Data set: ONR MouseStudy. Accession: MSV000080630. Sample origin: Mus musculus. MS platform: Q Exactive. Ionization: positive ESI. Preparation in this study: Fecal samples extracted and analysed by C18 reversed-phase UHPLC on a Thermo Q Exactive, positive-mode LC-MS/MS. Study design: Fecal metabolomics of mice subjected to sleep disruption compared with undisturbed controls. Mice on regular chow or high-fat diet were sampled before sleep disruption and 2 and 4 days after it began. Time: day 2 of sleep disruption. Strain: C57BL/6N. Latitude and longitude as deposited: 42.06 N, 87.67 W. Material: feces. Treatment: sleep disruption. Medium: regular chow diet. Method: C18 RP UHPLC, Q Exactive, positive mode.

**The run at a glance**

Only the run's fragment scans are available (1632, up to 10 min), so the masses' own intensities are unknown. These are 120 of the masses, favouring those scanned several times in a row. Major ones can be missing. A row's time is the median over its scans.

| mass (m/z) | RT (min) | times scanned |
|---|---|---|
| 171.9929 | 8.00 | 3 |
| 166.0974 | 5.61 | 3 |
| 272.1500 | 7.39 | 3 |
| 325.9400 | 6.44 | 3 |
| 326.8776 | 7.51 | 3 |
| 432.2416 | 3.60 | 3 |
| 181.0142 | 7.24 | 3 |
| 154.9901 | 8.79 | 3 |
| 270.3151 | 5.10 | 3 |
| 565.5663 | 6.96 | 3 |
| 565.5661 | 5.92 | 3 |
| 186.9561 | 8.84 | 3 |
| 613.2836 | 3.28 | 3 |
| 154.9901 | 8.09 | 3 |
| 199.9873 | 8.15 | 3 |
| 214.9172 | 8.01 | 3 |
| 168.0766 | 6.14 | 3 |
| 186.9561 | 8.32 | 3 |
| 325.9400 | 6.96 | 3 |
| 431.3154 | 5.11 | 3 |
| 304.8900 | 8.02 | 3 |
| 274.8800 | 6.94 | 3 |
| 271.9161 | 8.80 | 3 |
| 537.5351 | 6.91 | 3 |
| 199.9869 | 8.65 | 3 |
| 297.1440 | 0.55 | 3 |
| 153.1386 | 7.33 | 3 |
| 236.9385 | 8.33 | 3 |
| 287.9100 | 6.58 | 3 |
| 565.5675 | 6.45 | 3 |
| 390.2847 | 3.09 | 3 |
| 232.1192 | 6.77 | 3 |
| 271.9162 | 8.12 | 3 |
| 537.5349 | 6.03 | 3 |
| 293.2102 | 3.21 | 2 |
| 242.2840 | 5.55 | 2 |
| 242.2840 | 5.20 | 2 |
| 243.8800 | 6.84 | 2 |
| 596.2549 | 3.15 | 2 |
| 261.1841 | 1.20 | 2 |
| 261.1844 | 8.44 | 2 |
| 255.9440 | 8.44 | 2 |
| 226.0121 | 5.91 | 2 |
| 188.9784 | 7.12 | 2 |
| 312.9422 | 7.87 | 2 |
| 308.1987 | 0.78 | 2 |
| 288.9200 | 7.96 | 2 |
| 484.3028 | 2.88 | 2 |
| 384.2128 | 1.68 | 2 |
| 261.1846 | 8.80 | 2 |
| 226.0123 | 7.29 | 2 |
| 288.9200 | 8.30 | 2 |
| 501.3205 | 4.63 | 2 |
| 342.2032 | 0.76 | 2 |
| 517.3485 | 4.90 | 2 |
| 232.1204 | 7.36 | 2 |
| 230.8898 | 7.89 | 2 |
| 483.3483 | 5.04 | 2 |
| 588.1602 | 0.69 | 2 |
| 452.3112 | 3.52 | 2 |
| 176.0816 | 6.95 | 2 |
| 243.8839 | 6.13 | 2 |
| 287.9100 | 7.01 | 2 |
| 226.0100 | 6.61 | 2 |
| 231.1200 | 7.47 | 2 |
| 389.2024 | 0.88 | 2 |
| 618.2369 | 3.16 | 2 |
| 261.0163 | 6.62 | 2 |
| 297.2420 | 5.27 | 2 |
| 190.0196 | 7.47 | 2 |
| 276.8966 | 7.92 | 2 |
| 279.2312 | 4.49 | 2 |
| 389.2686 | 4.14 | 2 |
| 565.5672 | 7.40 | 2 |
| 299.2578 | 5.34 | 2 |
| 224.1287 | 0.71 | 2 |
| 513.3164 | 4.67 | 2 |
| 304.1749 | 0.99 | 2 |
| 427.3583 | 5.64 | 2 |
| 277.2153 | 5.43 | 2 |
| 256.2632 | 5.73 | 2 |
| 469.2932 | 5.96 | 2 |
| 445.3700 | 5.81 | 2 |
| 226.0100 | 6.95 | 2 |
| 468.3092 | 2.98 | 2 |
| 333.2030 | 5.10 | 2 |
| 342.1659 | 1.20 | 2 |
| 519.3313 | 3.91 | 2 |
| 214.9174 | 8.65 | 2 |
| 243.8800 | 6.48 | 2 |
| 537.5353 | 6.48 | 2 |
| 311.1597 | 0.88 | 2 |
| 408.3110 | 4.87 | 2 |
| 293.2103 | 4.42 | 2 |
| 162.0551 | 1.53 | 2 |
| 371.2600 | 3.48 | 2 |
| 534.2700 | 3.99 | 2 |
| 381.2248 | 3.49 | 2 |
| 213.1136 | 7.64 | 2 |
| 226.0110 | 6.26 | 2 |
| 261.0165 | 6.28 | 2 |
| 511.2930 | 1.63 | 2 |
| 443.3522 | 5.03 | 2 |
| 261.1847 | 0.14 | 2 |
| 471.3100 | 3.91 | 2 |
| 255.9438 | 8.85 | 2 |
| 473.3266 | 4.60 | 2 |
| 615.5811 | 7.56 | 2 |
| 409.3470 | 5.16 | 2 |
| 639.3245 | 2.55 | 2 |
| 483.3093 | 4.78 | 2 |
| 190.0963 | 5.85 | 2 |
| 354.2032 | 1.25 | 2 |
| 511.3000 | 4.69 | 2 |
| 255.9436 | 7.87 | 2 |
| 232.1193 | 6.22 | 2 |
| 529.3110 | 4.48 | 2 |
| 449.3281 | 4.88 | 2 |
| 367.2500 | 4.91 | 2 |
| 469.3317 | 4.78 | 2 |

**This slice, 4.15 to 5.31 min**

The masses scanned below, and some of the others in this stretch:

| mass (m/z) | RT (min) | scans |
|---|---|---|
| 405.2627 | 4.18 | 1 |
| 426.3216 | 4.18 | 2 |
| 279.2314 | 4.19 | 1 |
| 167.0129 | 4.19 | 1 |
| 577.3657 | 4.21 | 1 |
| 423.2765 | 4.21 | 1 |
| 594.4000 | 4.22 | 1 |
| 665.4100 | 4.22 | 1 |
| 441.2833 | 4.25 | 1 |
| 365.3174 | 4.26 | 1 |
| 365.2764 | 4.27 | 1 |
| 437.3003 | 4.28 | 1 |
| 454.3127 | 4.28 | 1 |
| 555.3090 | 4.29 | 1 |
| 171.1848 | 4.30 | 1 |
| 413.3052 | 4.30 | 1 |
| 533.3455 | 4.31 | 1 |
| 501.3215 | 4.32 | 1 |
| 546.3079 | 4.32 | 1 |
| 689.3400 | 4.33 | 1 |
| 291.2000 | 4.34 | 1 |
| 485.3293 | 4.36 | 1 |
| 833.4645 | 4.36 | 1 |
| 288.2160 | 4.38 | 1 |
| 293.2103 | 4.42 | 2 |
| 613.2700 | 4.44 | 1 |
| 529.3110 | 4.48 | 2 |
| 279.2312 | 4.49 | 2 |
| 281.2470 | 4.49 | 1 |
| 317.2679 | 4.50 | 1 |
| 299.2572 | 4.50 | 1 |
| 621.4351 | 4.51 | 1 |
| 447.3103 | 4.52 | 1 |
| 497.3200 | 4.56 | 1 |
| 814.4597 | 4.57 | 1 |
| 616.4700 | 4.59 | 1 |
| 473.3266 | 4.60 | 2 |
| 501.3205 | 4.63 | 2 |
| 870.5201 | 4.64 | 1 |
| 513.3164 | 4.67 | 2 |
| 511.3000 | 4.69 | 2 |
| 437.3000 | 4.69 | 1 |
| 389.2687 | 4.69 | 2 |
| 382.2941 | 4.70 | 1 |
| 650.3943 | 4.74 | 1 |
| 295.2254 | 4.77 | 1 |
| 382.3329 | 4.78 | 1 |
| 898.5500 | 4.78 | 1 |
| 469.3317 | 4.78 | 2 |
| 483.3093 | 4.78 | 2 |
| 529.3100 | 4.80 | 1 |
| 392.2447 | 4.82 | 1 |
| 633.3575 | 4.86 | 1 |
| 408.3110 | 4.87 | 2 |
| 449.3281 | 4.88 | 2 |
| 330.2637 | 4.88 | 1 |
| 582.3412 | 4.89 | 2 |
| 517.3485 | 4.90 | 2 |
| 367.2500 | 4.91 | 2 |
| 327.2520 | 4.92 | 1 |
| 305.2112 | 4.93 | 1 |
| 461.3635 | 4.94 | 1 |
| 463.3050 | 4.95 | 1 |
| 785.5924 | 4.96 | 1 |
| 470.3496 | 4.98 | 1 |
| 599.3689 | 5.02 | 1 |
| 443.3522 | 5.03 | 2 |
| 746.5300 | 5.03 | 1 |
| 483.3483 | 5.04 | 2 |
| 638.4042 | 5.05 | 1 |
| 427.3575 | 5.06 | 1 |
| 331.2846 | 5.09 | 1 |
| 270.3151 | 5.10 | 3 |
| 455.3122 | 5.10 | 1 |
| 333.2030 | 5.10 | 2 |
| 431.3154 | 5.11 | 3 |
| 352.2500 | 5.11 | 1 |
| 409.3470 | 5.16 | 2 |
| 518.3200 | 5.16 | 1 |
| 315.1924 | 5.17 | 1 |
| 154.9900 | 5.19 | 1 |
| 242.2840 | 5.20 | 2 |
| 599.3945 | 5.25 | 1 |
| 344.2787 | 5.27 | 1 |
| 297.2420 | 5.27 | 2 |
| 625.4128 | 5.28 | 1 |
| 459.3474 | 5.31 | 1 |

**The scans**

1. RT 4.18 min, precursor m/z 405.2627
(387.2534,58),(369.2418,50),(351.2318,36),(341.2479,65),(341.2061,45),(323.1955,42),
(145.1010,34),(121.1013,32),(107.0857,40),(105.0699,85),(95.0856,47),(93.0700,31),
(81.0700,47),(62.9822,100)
Ion C24H37O5+, likely [M+H]+ of C24H36O5; structure open. Class: Steroids and steroid derivatives.
Structure candidates for C24H36O5 [M+H]+, most likely first:
6,7-diketolithocholic acid, CC(CCC(=O)O)C1CCC2C3C(=O)C(=O)C4CC(O)CCC4(C)C3CCC12C: 5%
CC(CCC(=O)O)C1CCC2C3CCC4CC(O)C(=O)C(=O)C4(C)C3CCC12C: 4%
2beta,3beta-Dihydroxy-6-oxo-5alpha-chol-7-en-24-oic acid, CC(CCC(=O)O)C1CCC2C3=CC(=O)C4CC(O)C(O)CC4(C)C3CCC21C: 4%
none of these: 87%
Assigned peaks:
81.0700 C6H9+
93.0700 C7H9+
95.0856 C7H11+
105.0699 C8H9+
107.0857 C8H11+
121.1013 C9H13+
145.1010 C11H13+
341.2479 C23H33O2+ loss of CH2O2 + H2O
351.2318 C24H31O2+ loss of 3 H2O
369.2418 C24H33O3+ loss of 2 H2O
387.2534 C24H35O4+ loss of H2O

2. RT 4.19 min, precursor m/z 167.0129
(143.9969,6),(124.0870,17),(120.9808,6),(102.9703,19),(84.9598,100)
Likely inorganic or metal-containing ion.

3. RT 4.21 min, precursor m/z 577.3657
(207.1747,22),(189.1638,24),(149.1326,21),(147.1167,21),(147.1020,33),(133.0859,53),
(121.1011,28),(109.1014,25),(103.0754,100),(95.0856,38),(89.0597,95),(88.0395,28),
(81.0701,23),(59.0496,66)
Small ions: 149.1326 C11H17+, 147.1167 C11H15+, 121.1011 C9H13+, 109.1014 C8H13+, 95.0856 C7H11+, 89.0597 C4H9O2+, 88.0395 C3H6NO2+, 81.0701 C6H9+, 59.0496 C3H7O+. Possible markers: 89.0597 (polyethylene glycol unit).

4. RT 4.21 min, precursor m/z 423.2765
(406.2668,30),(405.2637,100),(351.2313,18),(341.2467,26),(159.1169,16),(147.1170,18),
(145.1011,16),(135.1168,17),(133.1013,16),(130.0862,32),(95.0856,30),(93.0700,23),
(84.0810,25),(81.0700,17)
Small ions: 159.1169 C12H15+, 147.1170 C11H15+, 145.1011 C11H13+, 135.1168 C10H15+, 133.1013 C10H13+, 95.0856 C7H11+, 93.0700 C7H9+, 84.0810 C5H10N+, 81.0700 C6H9+. Possible markers: 84.0810 (lysine or pipecolate immonium).

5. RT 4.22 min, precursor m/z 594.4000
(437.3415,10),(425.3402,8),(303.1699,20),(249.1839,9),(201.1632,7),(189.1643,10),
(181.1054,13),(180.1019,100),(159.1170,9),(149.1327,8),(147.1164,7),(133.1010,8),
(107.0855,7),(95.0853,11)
Best ion formula, uncertain: C33H56NO8+.
Assigned peaks:
95.0853 C7H11+
107.0855 C8H11+
133.1010 C10H13+
147.1164 C11H15+
149.1327 C11H17+
159.1170 C12H15+
180.1019 C10H14NO2+
189.1643 C14H21+
201.1632 C15H21+
249.1839 C16H25O2+
425.3402 C29H45O2+
437.3415 C30H45O2+

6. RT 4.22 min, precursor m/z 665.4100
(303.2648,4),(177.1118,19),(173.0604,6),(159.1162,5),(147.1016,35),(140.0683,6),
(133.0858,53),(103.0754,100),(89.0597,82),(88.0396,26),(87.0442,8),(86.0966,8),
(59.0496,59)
Small ions: 89.0597 C4H9O2+, 88.0396 C3H6NO2+, 87.0442 C4H7O2+, 86.0966 C5H12N+, 59.0496 C3H7O+. Possible markers: 89.0597 (polyethylene glycol unit).

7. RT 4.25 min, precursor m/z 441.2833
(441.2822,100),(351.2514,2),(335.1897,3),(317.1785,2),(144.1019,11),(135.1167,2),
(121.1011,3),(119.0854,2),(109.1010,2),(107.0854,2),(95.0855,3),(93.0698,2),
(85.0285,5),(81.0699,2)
Best ion formula, uncertain: C24H41O7+. Another ion of the same compound would help confirm this.
Assigned peaks:
81.0699 C6H9+
85.0285 C4H5O2+
93.0698 C7H9+
95.0855 C7H11+
107.0854 C8H11+
109.1010 C8H13+
119.0854 C9H11+
121.1011 C9H13+
135.1167 C10H15+
351.2514 C21H35O4+ loss of C3H6O3
441.2822 precursor

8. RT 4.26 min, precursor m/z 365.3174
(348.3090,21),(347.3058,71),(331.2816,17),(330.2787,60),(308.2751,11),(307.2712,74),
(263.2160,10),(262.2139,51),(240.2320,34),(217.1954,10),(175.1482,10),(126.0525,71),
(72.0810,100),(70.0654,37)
Tentatively the lipid FA 18:3;O amide of putrescine (C22H40N2O2, [M+H]+). A better scan would help confirm this.
Assigned peaks:
70.0654 C4H8N+
72.0810 C4H10N+
175.1482 C13H19+
217.1954 C16H25+
240.2320 C15H30NO+
330.2787 C22H36NO+ loss of H2O + NH3
347.3058 C22H39N2O+ loss of H2O

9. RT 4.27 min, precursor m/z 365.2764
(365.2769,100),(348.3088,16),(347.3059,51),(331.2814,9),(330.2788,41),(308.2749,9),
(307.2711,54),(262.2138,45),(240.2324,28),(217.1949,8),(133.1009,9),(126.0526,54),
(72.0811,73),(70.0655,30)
Likely Lauramidopropyl betaine, CCCCCCCCCCCC(=O)NCCC[N+](C)(C)CC(=O)[O-] or a close isomer (C19H38N2O3, [M+Na]+).
Assigned peaks:
70.0655 C4H8N+
72.0811 C4H10N+
126.0526 C4H9NNaO2+
133.1009 C10H13+
217.1949 C16H25+
240.2324 C15H30NO+
262.2138 C15H29NNaO+
307.2711 C17H36N2NaO+ loss of C2H2O2
365.2769 precursor

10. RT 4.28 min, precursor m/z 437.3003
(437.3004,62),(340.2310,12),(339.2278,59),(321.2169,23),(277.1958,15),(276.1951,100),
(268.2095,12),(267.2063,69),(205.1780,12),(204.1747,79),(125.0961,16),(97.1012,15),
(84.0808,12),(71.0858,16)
Best ion formula, uncertain: C24H41N2O5+.
Assigned peaks:
71.0858 C5H11+
84.0808 C5H10N+
97.1012 C7H13+
125.0961 C8H13O+
204.1747 C14H22N+
267.2063 C15H27N2O2+
276.1951 C17H26NO2+
321.2169 C18H29N2O3+
339.2278 C18H31N2O4+ loss of C6H10O
437.3004 precursor

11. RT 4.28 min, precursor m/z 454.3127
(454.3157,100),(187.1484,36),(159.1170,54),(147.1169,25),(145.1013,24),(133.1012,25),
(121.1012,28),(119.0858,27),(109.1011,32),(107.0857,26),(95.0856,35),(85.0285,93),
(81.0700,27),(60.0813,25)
Tentatively the lipid CAR 18:3;O2 (C25H43NO6, [M+H]+). A better scan would help confirm this.
Assigned peaks:
60.0813 C3H10N+
81.0700 C6H9+
85.0285 C4H5O2+
95.0856 C7H11+
107.0857 C8H11+
109.1011 C8H13+
119.0858 C9H11+
121.1012 C9H13+
133.1012 C10H13+
145.1013 C11H13+
147.1169 C11H15+
159.1170 C12H15+
187.1484 C14H19+
454.3157 precursor

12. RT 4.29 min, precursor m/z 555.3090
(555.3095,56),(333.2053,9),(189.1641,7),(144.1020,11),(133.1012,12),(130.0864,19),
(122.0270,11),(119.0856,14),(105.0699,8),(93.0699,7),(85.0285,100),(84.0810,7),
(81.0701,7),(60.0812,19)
Small ions: 133.1012 C10H13+, 119.0856 C9H11+, 105.0699 C8H9+, 93.0699 C7H9+, 85.0285 C4H5O2+, 84.0810 C5H10N+, 81.0701 C6H9+, 60.0812 C3H10N+. Possible markers: 85.0285 (the acylcarnitine marker).

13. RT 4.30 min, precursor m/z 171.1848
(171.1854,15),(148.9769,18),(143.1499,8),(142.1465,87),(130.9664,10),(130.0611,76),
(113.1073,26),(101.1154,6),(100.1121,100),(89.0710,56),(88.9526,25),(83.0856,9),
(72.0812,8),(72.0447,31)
Ion C10H23N2+, likely [M+H]+ of C10H22N2; structure open.
Assigned peaks:
72.0812 C4H10N+ loss of C6H13N
83.0856 C6H11+ loss of C4H12N2
100.1121 C6H14N+ loss of C4H9N
113.1073 C6H13N2+ loss of C4H10
171.1854 precursor

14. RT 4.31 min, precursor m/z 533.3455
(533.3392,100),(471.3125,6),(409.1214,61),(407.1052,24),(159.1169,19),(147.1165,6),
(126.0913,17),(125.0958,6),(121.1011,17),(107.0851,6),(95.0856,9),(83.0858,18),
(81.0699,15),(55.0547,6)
Small ions: 159.1169 C12H15+, 147.1165 C11H15+, 121.1011 C9H13+, 107.0851 C8H11+, 95.0856 C7H11+, 83.0858 C6H11+, 81.0699 C6H9+, 55.0547 C4H7+.

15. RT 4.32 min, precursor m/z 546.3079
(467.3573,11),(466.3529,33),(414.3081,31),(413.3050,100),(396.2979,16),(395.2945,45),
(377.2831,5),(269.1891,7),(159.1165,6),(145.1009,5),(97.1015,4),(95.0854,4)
Composition C27H48NO8S+; not identified further.

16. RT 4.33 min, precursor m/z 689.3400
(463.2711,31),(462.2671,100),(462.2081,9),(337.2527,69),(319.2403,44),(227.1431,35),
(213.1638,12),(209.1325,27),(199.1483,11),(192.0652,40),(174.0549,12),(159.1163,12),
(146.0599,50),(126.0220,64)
No annotation.

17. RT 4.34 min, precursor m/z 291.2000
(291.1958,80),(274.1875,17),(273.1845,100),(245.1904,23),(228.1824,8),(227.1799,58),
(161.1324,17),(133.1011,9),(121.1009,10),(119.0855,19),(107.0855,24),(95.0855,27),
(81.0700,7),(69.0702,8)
Small ions: 81.0700 C6H9+, 69.0702 C5H9+.

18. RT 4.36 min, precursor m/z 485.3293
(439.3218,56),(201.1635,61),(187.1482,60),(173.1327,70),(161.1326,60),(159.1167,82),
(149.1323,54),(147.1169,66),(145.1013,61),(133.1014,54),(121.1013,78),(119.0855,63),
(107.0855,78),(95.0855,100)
Best ion formula, uncertain: C30H45O5+. A better scan would help confirm this.
Assigned peaks:
95.0855 C7H11+
107.0855 C8H11+
119.0855 C9H11+
121.1013 C9H13+
133.1014 C10H13+
145.1013 C11H13+
147.1169 C11H15+
149.1323 C11H17+
159.1167 C12H15+
161.1326 C12H17+
173.1327 C13H17+
187.1482 C14H19+
201.1635 C15H21+
439.3218 C29H43O3+ loss of CH2O2

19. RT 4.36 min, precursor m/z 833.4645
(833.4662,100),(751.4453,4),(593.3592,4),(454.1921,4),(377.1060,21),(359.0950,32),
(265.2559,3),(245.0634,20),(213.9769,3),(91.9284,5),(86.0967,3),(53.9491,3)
Ion C43H70NaO14+, likely [M+Na]+ of C43H70O14; structure open. Class: Prenol lipids.
Assigned peaks:
245.0634 C8H14NaO7+
833.4662 precursor

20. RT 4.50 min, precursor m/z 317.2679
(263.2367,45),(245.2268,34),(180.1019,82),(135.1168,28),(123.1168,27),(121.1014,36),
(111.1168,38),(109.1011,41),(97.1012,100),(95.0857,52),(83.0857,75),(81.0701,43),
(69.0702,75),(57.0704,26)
Ion C18H37O4+, likely [M+H]+ of C18H36O4; structure open. Class: Fatty Acyls.
Assigned peaks:
57.0704 C4H9+
69.0702 C5H9+
81.0701 C6H9+
83.0857 C6H11+
95.0857 C7H11+
97.1012 C7H13+
109.1011 C8H13+
111.1168 C8H15+
121.1014 C9H13+
123.1168 C9H15+
135.1168 C10H15+
245.2268 C18H29+
263.2367 C18H31O+ loss of 3 H2O

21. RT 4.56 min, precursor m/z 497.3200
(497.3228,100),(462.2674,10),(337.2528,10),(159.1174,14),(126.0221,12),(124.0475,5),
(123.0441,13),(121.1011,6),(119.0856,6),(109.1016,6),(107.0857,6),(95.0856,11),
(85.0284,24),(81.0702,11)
Small ions: 159.1174 C12H15+, 121.1011 C9H13+, 119.0856 C9H11+, 109.1016 C8H13+, 107.0857 C8H11+, 95.0856 C7H11+, 85.0284 C4H5O2+, 81.0702 C6H9+.

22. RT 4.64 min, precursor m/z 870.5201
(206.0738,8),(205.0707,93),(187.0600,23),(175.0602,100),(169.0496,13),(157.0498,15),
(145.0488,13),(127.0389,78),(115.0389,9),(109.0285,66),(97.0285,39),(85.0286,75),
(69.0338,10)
Ion C45H76NO15+, likely [M+NH4]+ of C45H72O15; structure open. Class: Prenol lipids.
Assigned peaks:
69.0338 C4H5O+
85.0286 C4H5O2+
97.0285 C5H5O2+
109.0285 C6H5O2+
115.0389 C5H7O3+
127.0389 C6H7O3+
145.0488 C6H9O4+
157.0498 C7H9O4+
169.0496 C8H9O4+
175.0602 C7H11O5+
187.0600 C8H11O5+
205.0707 C8H13O6+

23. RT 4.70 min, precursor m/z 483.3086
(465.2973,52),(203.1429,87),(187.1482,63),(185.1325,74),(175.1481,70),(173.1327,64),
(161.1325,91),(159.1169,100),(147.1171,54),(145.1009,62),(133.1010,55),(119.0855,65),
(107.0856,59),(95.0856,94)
Composition C30H43O5+; not identified further.
Assigned peaks:
95.0856 C7H11+
107.0856 C8H11+
119.0855 C9H11+
133.1010 C10H13+
145.1009 C11H13+
147.1171 C11H15+
159.1169 C12H15+
161.1325 C12H17+
173.1327 C13H17+
175.1481 C13H19+
185.1325 C14H17+
187.1482 C14H19+
203.1429 C14H19O+
465.2973 C30H41O4+ loss of H2O

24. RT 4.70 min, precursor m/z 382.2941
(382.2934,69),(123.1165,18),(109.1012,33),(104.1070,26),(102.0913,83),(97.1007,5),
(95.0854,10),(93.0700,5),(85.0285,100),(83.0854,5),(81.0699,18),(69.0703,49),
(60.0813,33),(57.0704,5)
Composition C22H40NO4+; not identified further.
Assigned peaks:
57.0704 C4H9+
60.0813 C3H10N+
69.0703 C5H9+
81.0699 C6H9+
83.0854 C6H11+
85.0285 C4H5O2+
93.0700 C7H9+
95.0854 C7H11+
97.1007 C7H13+
102.0913 C5H12NO+
104.1070 C5H14NO+
109.1012 C8H13+
123.1165 C9H15+
382.2934 precursor

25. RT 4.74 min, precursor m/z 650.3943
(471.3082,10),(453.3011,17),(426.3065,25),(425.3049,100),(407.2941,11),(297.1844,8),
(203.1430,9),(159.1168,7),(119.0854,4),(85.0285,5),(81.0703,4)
Ion C35H56NO10+, likely [M+NH4]+ of C35H52O10; structure open.
Assigned peaks:
81.0703 C6H9+
85.0285 C4H5O2+
119.0854 C9H11+
159.1168 C12H15+
203.1430 C14H19O+
297.1844 C20H25O2+
407.2941 C28H39O2+
425.3049 C28H41O3+
453.3011 C29H41O4+
471.3082 C29H43O5+

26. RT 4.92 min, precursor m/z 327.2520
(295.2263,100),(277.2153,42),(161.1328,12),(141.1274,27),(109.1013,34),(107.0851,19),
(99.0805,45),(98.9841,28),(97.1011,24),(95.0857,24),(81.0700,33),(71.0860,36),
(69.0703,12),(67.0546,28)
Ion C19H35O4+, likely [M+H]+ of C19H34O4; structure open. Class: Fatty Acyls.
Structure candidates for C19H34O4 [M+H]+, most likely first:
CCCCCC(=O)CCCC(=O)CCCCCCCC(=O)OC (in silico): 12%
none of these: 88%
Assigned peaks:
67.0546 C5H7+
69.0703 C5H9+
71.0860 C5H11+
81.0700 C6H9+
95.0857 C7H11+
97.1011 C7H13+
99.0805 C6H11O+
107.0851 C8H11+
109.1013 C8H13+
141.1274 C9H17O+
161.1328 C12H17+
277.2153 C18H29O2+
295.2263 C18H31O3+ loss of CH4O

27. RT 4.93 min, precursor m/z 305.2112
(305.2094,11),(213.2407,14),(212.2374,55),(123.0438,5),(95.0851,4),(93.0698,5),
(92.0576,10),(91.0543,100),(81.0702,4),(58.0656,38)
Composition C19H29O3+; not identified further. Another ion of the same compound would help confirm this.

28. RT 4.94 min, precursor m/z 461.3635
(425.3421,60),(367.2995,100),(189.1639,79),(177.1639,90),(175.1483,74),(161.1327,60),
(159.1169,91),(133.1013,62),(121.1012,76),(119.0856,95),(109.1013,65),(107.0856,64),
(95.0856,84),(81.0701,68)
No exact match. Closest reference: Panaxatriol, CC1(C)CCCC(C)(C2CCC3(C)C2C(O)CC2C4(C)CCC(O)C(C)(C)C4C(O)CC23C)O1 ([M+H-H2O]+ 459.3833), shifted by +1.9793 (+O -CH2). Ion formula C29H49O4+. The link is tentative.
Assigned peaks:
81.0701 C6H9+
95.0856 C7H11+
107.0856 C8H11+
109.1013 C8H13+
119.0856 C9H11+
121.1012 C9H13+
133.1013 C10H13+
159.1169 C12H15+
161.1327 C12H17+
175.1483 C13H19+
177.1639 C13H21+
189.1639 C14H21+
425.3421 C29H45O2+ loss of 2 H2O

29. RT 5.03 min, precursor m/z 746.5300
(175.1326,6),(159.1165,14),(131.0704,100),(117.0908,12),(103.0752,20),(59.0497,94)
Ion C36H76NO14+, likely [M+NH4]+ of C36H72O14; structure open.
Structure candidates for C36H72O14 [M+NH4]+, most likely first:
CC(O)COC(C)COC(C)COC(C)COC(C)COC(C)COC(C)COC(C)COC(C)COC(C)COC(C)COCCC(=O)O: 16%
none of these: 84%
Assigned peaks:
59.0497 C3H7O+
103.0752 C5H11O2+
117.0908 C6H13O2+
131.0704 C6H11O3+
159.1165 C12H15+
175.1326 C9H19O3+

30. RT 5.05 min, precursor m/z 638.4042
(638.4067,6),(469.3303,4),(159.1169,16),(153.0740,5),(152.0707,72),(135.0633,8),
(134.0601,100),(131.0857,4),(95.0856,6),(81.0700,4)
Ion C38H56NO7+, likely [M+H]+ of C38H55NO7; structure open. Class: Prenol lipids.
Structure candidates for C38H55NO7 [M+H]+, most likely first:
CNc1ccccc1C(=O)OC1CC2(C)C(O)CC3(C)C(C(=O)CC4C5(C)CCC(O)C(C)(CO)C5CCC43C)C2CC1(C)C=O: 44%
CNc1ccccc1C(=O)OC1CC2(C)C(O)CC3(C)C4(C)CCC5C(C)(CO)C(O)CCC5(C)C4CC4OC43C2CC1(C)C=O: 18%
none of these: 38%
Assigned peaks:
81.0700 C6H9+
95.0856 C7H11+
131.0857 C10H11+
134.0601 C8H8NO+
152.0707 C8H10NO2+
159.1169 C12H15+
469.3303 C30H45O4+
638.4067 precursor

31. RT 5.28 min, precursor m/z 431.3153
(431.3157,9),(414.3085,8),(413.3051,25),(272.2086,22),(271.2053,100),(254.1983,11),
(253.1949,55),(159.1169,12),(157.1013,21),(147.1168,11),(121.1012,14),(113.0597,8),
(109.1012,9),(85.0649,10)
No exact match. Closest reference: diosgenin, CC1CCC2(OC1)OC1CC3C4CC=C5CC(O)CCC5(C)C4CCC3(C)C1C2C ([M+H]+ 415.3207), shifted by +15.9949 (+O). That gives C27H42O4 ([M+H]+). Reads as an extra oxygen (hydroxylated or oxidized form). The formula is firmer than the structure.
Assigned peaks:
109.1012 C8H13+
121.1012 C9H13+
147.1168 C11H15+
157.1013 C12H13+
159.1169 C12H15+
253.1949 C19H25+
271.2053 C19H27O+
431.3157 precursor

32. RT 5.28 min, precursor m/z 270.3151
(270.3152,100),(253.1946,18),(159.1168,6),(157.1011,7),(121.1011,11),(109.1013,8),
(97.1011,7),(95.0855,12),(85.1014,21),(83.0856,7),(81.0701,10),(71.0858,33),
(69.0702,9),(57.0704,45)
Composition C18H40N+; not identified further.
Assigned peaks:
57.0704 C4H9+
69.0702 C5H9+
71.0858 C5H11+
83.0856 C6H11+
85.1014 C6H13+
97.1011 C7H13+
270.3152 precursor

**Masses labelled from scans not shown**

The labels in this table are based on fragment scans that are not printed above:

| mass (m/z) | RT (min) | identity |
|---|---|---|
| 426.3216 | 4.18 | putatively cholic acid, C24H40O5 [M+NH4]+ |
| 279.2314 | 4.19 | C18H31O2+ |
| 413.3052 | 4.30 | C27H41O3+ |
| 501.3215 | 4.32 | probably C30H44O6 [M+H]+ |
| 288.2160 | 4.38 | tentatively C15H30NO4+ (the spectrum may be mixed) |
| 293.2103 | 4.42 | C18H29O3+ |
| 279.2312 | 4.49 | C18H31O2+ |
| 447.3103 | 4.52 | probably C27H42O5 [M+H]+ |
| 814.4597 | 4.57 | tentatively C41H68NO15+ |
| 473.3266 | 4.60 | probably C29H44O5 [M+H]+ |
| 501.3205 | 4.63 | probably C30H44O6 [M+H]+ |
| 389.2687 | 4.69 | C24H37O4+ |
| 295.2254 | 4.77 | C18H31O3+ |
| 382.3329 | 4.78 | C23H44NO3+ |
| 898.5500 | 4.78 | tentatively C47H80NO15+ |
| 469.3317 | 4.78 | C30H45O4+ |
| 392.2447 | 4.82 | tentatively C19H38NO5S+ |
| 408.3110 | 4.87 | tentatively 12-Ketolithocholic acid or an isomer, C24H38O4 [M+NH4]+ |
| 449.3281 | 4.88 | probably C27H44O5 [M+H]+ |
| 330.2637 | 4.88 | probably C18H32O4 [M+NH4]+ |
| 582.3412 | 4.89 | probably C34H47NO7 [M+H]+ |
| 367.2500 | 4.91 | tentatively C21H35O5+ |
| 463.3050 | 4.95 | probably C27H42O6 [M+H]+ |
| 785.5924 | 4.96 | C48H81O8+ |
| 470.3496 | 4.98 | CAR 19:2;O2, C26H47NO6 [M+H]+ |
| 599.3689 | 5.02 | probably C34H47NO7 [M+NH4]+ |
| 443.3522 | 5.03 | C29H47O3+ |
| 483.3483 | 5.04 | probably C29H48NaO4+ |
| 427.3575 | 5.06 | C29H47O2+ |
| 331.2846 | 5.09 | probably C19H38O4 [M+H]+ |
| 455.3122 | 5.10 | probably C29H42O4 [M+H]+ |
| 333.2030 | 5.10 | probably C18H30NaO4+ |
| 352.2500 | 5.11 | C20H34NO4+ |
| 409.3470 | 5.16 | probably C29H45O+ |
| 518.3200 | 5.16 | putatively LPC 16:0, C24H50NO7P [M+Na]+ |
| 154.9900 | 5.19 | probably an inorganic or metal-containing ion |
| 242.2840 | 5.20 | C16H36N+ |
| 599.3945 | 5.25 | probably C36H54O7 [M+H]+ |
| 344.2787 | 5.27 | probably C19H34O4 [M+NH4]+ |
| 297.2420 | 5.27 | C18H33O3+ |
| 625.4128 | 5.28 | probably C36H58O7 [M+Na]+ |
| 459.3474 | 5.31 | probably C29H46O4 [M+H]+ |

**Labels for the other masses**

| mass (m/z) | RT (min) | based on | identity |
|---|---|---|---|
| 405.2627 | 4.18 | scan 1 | probably C24H36O5 [M+H]+ |
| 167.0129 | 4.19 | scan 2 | probably an inorganic or metal-containing ion |
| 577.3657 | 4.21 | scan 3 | not assigned |
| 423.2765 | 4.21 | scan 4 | not assigned |
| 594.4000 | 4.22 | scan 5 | tentatively C33H56NO8+ |
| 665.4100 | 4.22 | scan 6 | not assigned |
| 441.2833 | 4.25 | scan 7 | tentatively C24H41O7+ |
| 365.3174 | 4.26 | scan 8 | tentatively FA 18:3;O amide of putrescine, C22H40N2O2 [M+H]+ |
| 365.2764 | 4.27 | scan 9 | likely Lauramidopropyl betaine or an isomer, C19H38N2O3 [M+Na]+, usually a lab contaminant |
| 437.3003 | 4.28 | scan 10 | tentatively C24H41N2O5+ |
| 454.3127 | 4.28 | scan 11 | tentatively CAR 18:3;O2, C25H43NO6 [M+H]+ |
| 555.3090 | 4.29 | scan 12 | not assigned |
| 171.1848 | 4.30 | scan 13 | probably C10H22N2 [M+H]+ |
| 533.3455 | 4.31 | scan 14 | not assigned |
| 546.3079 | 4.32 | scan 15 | probably C27H48NO8S+ |
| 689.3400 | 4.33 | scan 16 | not assigned |
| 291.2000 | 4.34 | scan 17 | not assigned |
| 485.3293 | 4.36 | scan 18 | tentatively C30H45O5+ |
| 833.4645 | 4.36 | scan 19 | probably C43H70O14 [M+Na]+ |
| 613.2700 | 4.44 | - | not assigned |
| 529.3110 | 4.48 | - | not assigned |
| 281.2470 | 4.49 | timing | probably [M+H-2H2O]+ of the molecule that gives 317.2679 (C18H36O4) |
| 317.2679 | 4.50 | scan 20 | probably C18H36O4 [M+H]+ |
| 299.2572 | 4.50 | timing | probably [M+H-H2O]+ of the molecule that gives 317.2679 (C18H36O4) |
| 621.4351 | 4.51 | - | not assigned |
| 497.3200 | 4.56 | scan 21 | not assigned |
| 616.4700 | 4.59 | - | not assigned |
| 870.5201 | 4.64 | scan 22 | probably C45H72O15 [M+NH4]+ |
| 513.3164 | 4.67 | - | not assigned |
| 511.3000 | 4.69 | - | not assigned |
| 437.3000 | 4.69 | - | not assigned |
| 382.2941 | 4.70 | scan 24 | C22H40NO4+ |
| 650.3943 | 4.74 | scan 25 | probably C35H52O10 [M+NH4]+ |
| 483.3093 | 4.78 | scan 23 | C30H43O5+ |
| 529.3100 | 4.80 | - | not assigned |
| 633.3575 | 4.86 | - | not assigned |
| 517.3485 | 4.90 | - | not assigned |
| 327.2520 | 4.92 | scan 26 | probably C19H34O4 [M+H]+ |
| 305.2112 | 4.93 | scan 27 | probably C19H29O3+ |
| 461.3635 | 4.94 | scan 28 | C29H49O4+ |
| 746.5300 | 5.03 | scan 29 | probably C36H72O14 [M+NH4]+ |
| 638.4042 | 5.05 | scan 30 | probably C38H55NO7 [M+H]+ |
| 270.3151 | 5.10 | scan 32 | C18H40N+ |
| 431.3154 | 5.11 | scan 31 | probably C27H42O4 [M+H]+ |
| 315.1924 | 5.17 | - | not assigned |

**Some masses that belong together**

- At 4.50 min, 3 masses probably come from one molecule, C18H36O4: 317.2679 [M+H]+, 299.2572 [M+H-H2O]+ and 281.2470 [M+H-2H2O]+.